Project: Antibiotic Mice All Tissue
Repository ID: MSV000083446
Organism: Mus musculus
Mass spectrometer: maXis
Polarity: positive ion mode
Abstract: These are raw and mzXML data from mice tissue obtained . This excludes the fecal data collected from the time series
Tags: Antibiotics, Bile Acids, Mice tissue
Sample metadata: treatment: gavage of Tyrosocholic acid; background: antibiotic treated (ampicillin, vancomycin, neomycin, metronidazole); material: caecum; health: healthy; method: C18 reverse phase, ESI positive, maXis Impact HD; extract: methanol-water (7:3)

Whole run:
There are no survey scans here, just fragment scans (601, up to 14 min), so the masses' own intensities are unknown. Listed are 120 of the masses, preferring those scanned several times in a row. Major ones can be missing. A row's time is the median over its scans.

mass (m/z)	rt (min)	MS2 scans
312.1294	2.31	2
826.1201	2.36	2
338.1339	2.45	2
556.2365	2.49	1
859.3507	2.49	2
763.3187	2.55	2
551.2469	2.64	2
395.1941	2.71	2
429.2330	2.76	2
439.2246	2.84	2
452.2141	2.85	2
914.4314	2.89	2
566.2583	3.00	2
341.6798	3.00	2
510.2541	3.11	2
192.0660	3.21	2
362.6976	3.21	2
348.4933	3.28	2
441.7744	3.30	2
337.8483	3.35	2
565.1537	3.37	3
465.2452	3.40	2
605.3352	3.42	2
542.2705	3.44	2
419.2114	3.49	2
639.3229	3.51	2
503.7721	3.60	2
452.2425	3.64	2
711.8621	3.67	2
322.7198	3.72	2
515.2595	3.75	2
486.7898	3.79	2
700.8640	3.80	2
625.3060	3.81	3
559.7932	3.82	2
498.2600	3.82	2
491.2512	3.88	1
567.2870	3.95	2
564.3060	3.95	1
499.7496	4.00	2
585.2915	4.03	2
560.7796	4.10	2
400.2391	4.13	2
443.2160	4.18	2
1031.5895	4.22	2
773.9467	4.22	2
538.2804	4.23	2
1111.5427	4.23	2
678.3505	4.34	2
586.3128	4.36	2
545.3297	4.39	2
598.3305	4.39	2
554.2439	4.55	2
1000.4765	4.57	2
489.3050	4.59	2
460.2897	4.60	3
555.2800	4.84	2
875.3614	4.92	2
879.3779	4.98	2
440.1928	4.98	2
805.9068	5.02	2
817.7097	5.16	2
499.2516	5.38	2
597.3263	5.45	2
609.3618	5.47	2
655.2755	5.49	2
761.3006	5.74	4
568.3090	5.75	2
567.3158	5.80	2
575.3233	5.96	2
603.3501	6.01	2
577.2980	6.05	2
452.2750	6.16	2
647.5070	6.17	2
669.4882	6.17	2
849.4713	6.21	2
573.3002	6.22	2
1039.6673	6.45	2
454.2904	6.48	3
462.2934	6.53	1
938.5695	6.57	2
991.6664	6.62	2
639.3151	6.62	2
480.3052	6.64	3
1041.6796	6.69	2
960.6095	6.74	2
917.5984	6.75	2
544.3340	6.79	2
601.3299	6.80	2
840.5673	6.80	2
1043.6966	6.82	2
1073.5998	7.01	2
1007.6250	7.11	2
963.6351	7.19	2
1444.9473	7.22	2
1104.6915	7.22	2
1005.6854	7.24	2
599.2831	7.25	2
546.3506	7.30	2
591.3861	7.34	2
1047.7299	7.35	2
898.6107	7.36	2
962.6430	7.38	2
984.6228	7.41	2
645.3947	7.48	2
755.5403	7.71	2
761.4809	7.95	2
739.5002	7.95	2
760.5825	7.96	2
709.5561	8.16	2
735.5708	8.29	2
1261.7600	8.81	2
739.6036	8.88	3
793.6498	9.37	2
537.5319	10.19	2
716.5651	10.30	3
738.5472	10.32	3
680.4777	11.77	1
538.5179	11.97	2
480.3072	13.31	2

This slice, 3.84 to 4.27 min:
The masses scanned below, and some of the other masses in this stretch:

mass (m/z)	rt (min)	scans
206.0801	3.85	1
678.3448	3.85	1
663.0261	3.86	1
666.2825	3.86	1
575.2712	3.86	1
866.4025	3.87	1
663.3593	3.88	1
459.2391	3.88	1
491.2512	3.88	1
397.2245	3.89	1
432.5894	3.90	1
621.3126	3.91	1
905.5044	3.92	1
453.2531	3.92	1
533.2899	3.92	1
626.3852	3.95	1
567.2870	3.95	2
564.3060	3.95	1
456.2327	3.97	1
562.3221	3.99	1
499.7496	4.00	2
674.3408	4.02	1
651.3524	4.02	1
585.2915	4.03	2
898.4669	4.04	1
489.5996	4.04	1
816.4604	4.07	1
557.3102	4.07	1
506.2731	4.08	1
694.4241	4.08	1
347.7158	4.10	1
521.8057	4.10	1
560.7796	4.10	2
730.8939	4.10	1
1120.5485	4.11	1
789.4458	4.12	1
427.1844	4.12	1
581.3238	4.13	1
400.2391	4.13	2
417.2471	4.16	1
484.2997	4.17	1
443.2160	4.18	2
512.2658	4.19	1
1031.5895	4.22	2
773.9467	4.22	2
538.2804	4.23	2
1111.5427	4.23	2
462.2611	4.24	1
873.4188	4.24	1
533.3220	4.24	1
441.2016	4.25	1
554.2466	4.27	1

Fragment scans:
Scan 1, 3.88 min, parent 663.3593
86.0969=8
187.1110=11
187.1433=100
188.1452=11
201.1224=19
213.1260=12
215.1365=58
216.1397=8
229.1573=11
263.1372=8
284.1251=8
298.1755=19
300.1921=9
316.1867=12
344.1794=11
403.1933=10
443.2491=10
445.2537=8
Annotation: By mass alone: 86.0969 C5H12N+. Formula: undetermined. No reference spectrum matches.

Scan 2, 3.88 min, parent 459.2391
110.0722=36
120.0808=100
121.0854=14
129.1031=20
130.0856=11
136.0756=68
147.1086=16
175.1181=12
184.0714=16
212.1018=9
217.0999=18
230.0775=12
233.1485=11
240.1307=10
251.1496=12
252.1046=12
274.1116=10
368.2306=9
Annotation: Formula: undetermined. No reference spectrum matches.

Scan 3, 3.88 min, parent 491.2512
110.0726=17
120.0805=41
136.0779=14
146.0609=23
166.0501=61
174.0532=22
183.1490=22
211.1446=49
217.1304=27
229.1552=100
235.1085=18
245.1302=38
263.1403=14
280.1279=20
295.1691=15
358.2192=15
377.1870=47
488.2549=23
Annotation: Ion formula probably C24H35N4O7+. A better scan would help confirm this.
Peaks: 377.1870 = C23H25N2O3+; 358.2192 = C18H32NO6+; 295.1691 = C20H23O2+; 280.1279 = C13H18N3O4+; 245.1302 = C19H17+; 235.1085 = C12H15N2O3+; 229.1552 = C11H21N2O3+; 211.1446 = C11H19N2O2+; 183.1490 = C10H19N2O+; 166.0501 = C8H8NO3+

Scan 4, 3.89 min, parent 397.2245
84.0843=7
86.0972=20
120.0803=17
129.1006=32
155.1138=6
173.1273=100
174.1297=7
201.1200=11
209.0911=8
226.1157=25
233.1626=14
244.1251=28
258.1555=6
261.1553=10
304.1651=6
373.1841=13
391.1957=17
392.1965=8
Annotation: By mass alone: 86.0972 C5H12N+. Formula: undetermined. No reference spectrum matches.

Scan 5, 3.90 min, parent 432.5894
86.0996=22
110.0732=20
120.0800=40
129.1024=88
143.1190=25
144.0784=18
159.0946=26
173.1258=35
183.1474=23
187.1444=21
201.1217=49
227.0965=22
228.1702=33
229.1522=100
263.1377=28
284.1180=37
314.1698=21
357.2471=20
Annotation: By mass alone: 129.1024 C6H13N2O+. Formula: undetermined. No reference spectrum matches.

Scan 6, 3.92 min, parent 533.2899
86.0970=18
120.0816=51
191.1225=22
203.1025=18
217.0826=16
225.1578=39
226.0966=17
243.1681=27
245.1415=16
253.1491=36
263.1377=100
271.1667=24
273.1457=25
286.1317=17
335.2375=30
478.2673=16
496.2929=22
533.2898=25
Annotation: By mass alone: 86.0970 C5H12N+. Formula: undetermined. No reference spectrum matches.

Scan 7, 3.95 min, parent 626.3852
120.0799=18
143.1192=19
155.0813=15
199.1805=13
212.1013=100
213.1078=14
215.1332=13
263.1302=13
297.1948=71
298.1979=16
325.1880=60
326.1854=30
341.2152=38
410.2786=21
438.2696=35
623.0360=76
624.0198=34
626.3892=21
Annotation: [M+H]+ of C29H51N7O8; a weak lead is CCC(C)C(NC(=O)CNC(=O)C(CC(C)C)NC(=O)C1CCCN1)C(=O)NC(C(=O)NCC(=O)NCC(=O)O)C(C)CC or something close to it. Class: Polypeptides.
Peaks: 626.3892 = C29H52N7O8+ precursor; 438.2696 = C21H36N5O5+; 326.1854 = C19H24N3O2+; 297.1948 = C19H25N2O+; 212.1013 = C9H14N3O3+; 199.1805 = C11H23N2O+; 155.0813 = C7H11N2O2+

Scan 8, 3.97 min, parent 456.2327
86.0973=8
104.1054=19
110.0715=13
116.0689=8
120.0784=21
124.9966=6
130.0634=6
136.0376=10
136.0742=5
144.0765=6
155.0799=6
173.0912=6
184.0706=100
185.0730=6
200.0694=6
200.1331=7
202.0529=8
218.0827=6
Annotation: Ion formula probably C19H39NO9P+. A better scan would help confirm this.

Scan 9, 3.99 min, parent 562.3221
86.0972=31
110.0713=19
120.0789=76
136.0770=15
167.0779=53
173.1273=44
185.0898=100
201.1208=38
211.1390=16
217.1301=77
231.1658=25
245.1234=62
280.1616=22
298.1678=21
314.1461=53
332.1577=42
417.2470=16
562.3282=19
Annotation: By mass alone: 86.0972 C5H12N+. Formula: undetermined. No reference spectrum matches.

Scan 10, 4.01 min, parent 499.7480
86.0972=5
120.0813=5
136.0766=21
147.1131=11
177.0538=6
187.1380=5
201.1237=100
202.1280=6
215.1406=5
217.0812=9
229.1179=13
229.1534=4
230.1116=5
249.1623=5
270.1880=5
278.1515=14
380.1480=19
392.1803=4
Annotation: By mass alone: 86.0972 C5H12N+. Formula: undetermined. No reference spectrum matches.

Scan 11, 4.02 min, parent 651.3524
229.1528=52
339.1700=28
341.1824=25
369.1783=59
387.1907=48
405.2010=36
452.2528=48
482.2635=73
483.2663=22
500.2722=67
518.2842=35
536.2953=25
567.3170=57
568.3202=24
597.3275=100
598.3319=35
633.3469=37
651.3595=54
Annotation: C32H51N4O10+; most likely C32H50N4O10 as [M+H]+. No structure assigned. A better scan would help confirm this.
Structure candidates for C32H50N4O10 [M+H]+, most likely first: 0.13 CC(C)CC(NC(=O)C(Cc1ccccc1)NCC(=O)C(O)C(O)C(O)CO)C(=O)NC(CC(C)C)C(=O)N1CCCC1C(=O)O (in silico); 0.87 other
Peaks: 651.3595 = C32H51N4O10+ precursor; 633.3469 = C32H49N4O9+ (H2O lost); 597.3275 = C32H45N4O7+ (3 H2O lost); 536.2953 = C27H42N3O8+; 518.2842 = C27H40N3O7+; 500.2722 = C27H38N3O6+; 405.2010 = C21H29N2O6+; 387.1907 = C21H27N2O5+; 339.1700 = C20H23N2O3+; 229.1528 = C11H21N2O3+

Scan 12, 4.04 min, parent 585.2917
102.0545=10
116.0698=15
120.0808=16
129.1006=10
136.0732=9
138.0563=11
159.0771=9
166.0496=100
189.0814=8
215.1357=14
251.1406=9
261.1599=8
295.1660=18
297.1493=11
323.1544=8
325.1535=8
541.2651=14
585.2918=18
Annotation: By mass alone: 116.0698 C5H10NO2+, 102.0545 C4H8NO2+. Formula: undetermined. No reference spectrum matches.

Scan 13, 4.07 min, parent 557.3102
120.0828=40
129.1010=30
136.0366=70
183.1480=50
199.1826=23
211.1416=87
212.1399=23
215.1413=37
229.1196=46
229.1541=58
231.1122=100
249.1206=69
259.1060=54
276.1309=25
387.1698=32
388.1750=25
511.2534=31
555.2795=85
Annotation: Formula: undetermined. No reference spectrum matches.

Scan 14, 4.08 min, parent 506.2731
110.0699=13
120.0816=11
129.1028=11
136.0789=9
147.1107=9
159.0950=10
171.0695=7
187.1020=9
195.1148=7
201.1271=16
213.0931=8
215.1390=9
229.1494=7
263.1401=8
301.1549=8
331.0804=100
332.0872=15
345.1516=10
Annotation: By mass alone: 129.1028 C6H13N2O+. Formula: undetermined. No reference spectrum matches.

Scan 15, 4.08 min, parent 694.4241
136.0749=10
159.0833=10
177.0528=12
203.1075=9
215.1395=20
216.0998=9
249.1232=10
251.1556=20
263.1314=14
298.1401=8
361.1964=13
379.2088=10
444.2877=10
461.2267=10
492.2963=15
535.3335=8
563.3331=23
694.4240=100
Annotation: Ion formula probably C32H56N9O8+. A better scan would help confirm this.
Peaks: 694.4240 = C32H56N9O8+ precursor; 249.1232 = C13H17N2O3+; 215.1395 = C10H19N2O3+; 203.1075 = C13H15O2+; 136.0749 = C8H10NO+

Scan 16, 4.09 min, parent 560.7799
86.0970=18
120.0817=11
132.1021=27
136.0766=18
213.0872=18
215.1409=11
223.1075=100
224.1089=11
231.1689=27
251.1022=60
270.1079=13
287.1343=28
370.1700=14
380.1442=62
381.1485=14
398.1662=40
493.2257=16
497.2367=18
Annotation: By mass alone: 132.1021 C6H14NO2+, 86.0970 C5H12N+. Formula: undetermined. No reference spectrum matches.

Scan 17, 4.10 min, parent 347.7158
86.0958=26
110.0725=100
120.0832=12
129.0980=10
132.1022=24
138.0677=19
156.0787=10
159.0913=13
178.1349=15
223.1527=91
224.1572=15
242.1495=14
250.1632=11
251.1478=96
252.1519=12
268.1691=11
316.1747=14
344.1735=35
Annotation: By mass alone: 132.1022 C6H14NO2+, 86.0958 C5H12N+. Formula: undetermined. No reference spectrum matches.

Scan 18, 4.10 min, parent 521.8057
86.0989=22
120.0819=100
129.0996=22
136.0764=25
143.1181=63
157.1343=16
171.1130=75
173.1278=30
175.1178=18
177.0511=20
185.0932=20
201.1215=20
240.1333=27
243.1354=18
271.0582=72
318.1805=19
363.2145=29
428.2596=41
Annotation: By mass alone: 157.1343 C8H17N2O+, 143.1181 C7H15N2O+, 136.0764 C8H10NO+. Formula: undetermined. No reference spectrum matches.

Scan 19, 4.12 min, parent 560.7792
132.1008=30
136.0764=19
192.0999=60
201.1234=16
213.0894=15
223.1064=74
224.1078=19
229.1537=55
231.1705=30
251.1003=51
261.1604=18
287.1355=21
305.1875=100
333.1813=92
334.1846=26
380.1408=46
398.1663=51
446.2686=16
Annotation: By mass alone: 136.0764 C8H10NO+. Formula: undetermined. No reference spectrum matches.

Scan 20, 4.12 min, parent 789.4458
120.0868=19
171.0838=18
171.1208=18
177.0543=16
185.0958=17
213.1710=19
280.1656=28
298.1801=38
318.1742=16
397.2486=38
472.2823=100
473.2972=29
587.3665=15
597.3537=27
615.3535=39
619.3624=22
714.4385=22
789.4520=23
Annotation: C38H61N8O10+; most likely C38H60N8O10 as [M+H]+. No structure assigned. Class: Polypeptides. A better scan would help confirm this.
Peaks: 789.4520 = C38H61N8O10+ precursor; 619.3624 = C27H51N6O10+; 280.1656 = C14H22N3O3+; 213.1710 = C10H21N4O+; 185.0958 = C13H13O+; 177.0543 = C10H9O3+

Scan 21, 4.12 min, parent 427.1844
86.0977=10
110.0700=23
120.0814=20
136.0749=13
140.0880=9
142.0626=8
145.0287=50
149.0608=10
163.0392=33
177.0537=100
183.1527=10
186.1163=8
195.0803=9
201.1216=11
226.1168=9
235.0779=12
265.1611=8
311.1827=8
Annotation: C23H27N2O6+; most likely C23H26N2O6 as [M+H]+. No structure assigned.
Peaks: 201.1216 = C9H17N2O3+; 195.0803 = C14H11O+; 177.0537 = C10H9O3+; 163.0392 = C9H7O3+; 145.0287 = C9H5O2+; 136.0749 = C8H10NO+

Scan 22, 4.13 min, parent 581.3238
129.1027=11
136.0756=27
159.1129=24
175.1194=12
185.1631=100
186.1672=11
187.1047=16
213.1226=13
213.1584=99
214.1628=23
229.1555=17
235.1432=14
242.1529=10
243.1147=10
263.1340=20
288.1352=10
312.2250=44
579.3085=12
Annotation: By mass alone: 129.1027 C6H13N2O+. Formula: undetermined. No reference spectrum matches.

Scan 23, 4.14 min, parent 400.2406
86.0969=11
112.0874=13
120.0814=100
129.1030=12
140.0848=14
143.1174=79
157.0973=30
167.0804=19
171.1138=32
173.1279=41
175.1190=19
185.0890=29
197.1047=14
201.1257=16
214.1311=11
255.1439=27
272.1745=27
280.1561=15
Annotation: By mass alone: 129.1030 C6H13N2O+, 86.0969 C5H12N+. Formula: undetermined. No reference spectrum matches.

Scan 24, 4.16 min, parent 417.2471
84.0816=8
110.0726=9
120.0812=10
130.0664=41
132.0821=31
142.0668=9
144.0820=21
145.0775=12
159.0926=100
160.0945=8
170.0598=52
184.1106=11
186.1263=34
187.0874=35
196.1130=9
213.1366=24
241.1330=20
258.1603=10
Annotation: Ion formula C22H33N4O4+; adduct and structure open.

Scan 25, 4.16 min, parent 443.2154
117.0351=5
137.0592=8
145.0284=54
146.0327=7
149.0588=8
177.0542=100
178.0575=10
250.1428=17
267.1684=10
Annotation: Ion formula C24H31N2O6+; adduct and structure open.
Peaks: 267.1684 = C14H23N2O3+; 250.1428 = C14H20NO3+; 177.0542 = C10H9O3+; 149.0588 = C9H9O2+; 145.0284 = C9H5O2+; 137.0592 = C8H9O2+

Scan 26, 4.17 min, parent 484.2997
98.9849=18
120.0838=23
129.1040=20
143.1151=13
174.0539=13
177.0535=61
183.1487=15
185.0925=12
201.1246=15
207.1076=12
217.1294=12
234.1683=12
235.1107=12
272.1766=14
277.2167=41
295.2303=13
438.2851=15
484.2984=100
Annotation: Formula: undetermined. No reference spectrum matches.

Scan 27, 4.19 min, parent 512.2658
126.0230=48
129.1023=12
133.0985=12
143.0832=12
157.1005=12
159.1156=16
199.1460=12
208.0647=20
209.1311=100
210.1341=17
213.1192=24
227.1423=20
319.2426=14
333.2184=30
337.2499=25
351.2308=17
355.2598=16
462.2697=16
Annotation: Ion formula C26H42NO7S+; adduct and structure open. Class: Steroids and steroid derivatives.
Peaks: 355.2598 = C24H35O2+; 351.2308 = C24H31O2+; 337.2499 = C24H33O+; 333.2184 = C24H29O+; 227.1423 = C16H19O+; 209.1311 = C16H17+; 208.0647 = C7H14NO4S+; 199.1460 = C15H19+; 159.1156 = C12H15+; 157.1005 = C12H13+

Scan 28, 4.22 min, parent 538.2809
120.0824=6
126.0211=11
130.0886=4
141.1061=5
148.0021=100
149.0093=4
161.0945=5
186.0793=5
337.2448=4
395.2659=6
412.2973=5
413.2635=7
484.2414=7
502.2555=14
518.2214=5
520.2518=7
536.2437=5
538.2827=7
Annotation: C26H45NNaO7S+; most likely C26H45NO7S as [M+Na]+. No structure assigned. Class: Steroids and steroid derivatives.
Structure candidates for C26H45NO7S [M+Na]+, most likely first: 0.10 taurohyocholic acid, CC(CCC(=O)NCCS(=O)(=O)O)C1CCC2C3C(O)C(O)C4CC(O)CCC4(C)C3CCC12C; 0.05 Taurocholic acid, CC(CCC(=O)NCCS(=O)(=O)O)C1CCC2C3C(O)CC4CC(O)CCC4(C)C3CC(O)C12C; 0.04 CC(CCC(=O)NCCS(=O)(=O)O)C1CCC2C3C(O)CC4CC(O)CCC4(C)C3(O)CCC12C; 0.81 other
Peaks: 538.2827 = C26H45NNaO7S+ precursor; 413.2635 = C24H38NaO4+; 161.0945 = C11H13O+; 126.0211 = C2H8NO3S+

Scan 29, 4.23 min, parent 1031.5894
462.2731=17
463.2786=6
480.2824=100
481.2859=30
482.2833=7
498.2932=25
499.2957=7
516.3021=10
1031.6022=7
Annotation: Ion formula C52H91N2O14S2+; adduct and structure open. Class: Steroids and steroid derivatives.

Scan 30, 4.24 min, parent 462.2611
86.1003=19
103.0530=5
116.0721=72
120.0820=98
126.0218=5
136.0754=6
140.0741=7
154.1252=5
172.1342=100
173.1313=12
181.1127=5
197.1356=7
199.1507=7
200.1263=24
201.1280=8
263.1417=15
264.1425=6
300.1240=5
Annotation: Ion formula probably C24H36N3O6+.

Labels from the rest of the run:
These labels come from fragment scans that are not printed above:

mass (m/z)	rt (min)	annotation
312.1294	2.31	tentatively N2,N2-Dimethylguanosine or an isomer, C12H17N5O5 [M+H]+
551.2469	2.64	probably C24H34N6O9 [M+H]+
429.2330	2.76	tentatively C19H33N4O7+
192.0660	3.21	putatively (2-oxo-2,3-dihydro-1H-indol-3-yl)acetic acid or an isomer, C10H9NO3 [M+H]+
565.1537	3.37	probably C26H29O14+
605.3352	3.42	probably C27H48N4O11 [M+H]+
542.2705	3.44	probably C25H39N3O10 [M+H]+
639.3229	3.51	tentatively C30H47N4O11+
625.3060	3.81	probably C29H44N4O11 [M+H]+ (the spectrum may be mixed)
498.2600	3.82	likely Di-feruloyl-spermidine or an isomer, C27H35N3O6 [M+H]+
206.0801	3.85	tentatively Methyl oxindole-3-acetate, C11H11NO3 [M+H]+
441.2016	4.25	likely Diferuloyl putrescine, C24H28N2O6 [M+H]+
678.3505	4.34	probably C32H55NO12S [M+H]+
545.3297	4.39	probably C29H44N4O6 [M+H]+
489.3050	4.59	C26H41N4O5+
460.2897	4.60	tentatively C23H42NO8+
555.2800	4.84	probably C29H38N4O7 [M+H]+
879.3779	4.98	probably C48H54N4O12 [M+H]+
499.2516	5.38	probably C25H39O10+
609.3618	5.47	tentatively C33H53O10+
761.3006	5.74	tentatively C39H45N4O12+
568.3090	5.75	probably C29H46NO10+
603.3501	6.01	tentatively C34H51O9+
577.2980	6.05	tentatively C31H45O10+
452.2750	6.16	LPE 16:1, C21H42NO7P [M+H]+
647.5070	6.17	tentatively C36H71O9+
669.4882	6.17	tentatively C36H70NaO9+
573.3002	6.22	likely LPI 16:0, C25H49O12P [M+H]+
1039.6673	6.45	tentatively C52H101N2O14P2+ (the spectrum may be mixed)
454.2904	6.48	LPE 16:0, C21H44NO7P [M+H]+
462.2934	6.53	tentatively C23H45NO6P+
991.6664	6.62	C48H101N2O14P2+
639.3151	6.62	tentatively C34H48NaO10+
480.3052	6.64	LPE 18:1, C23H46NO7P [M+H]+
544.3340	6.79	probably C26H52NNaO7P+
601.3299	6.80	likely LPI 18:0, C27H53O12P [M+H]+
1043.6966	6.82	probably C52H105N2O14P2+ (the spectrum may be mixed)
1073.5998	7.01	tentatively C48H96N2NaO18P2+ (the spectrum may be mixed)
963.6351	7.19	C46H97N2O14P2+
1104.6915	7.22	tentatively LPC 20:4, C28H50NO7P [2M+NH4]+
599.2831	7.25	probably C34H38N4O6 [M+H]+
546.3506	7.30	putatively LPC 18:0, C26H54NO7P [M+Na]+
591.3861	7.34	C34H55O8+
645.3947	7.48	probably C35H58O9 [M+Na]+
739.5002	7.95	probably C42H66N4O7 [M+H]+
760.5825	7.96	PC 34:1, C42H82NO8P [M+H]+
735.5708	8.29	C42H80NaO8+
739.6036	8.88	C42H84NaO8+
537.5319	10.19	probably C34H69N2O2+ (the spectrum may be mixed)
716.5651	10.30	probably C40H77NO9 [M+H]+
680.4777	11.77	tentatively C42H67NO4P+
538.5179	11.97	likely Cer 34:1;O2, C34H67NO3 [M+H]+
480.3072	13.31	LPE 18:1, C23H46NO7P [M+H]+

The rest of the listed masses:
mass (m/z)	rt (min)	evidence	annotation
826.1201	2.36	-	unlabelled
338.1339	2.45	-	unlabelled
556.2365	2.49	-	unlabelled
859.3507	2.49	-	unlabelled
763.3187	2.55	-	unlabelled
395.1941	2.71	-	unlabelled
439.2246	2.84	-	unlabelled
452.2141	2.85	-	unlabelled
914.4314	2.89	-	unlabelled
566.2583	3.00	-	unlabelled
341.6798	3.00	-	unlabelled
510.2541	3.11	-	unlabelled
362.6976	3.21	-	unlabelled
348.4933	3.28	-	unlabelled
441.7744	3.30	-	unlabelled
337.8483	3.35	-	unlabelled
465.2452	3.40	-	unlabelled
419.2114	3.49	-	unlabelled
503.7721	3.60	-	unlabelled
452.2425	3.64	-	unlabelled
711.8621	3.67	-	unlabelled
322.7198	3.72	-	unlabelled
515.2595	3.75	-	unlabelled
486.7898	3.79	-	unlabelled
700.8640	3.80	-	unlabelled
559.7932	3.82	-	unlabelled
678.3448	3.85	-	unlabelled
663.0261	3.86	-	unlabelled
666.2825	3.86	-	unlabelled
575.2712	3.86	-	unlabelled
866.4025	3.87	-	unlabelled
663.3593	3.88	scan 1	unlabelled
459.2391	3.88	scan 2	unlabelled
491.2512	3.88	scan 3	tentatively C24H35N4O7+
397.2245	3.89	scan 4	unlabelled
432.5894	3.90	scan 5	unlabelled
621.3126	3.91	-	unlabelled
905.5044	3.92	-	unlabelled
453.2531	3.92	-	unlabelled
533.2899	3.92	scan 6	unlabelled
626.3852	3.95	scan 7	tentatively CCC(C)C(NC(=O)CNC(=O)C(CC(C)C)NC(=O)C1CCCN1)C(=O)NC(C(=O)NCC(=O)NCC(=O)O)C(C)CC or an isomer, C29H51N7O8 [M+H]+
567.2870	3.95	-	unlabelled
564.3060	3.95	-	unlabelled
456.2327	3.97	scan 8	tentatively C19H39NO9P+
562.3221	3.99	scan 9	unlabelled
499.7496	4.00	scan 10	unlabelled
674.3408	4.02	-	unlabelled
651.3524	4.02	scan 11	probably C32H50N4O10 [M+H]+
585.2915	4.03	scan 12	unlabelled
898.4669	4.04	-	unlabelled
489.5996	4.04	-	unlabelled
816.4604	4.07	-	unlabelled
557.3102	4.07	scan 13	unlabelled
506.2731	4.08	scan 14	unlabelled
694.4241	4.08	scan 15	tentatively C32H56N9O8+
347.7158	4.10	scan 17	unlabelled
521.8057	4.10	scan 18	unlabelled
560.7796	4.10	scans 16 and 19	unlabelled
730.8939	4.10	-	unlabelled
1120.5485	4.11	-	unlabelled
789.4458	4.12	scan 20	probably C38H60N8O10 [M+H]+
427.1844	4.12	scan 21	probably C23H26N2O6 [M+H]+
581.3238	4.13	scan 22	unlabelled
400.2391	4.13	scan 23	unlabelled
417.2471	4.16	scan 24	probably C22H33N4O4+
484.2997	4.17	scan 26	unlabelled
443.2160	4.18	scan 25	C24H31N2O6+
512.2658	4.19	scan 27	C26H42NO7S+
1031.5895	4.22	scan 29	C52H91N2O14S2+
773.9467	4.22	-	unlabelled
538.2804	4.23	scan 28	probably C26H45NO7S [M+Na]+
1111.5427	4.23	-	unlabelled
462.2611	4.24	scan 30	tentatively C24H36N3O6+
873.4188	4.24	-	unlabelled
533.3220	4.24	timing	probably [M+NH4]+ of the molecule that gives 538.2804 (C26H45NO7S)
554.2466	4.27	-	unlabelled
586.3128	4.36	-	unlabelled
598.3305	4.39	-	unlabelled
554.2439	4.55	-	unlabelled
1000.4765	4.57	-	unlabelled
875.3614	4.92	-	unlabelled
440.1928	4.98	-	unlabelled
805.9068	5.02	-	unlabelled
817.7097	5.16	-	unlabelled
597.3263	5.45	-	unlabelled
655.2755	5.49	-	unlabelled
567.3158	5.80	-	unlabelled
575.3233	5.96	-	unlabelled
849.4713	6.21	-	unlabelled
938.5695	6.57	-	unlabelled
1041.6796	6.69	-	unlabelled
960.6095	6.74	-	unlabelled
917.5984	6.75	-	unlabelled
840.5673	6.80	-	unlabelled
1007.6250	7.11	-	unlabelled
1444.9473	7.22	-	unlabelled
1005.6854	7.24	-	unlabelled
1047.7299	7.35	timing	probably [2M+H]+ of the molecule that gives 546.3506 (putatively LPC 18:0)
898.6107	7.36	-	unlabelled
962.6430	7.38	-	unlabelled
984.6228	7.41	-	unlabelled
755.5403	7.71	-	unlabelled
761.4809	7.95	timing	probably [M+Na]+ of the molecule that gives 739.5002 (C42H66N4O7)
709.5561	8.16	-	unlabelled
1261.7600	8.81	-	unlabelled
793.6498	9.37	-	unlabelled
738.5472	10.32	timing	probably [M+Na]+ of the molecule that gives 716.5651 (C40H77NO9)

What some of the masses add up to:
- At 4.23 min, 2 masses probably come from one molecule, C26H45NO7S: 538.2804 [M+Na]+ and 533.3220 [M+NH4]+.
- At 7.30 min, 2 masses probably come from one molecule, putatively LPC 18:0 (C26H54NO7P): 546.3506 [M+Na]+ and 1047.7299 [2M+H]+.
- At 7.95 min, 2 masses probably come from one molecule, C42H66N4O7: 739.5002 [M+H]+ and 761.4809 [M+Na]+.
- At 10.30 min, 2 masses probably come from one molecule, C40H77NO9: 716.5651 [M+H]+ and 738.5472 [M+Na]+.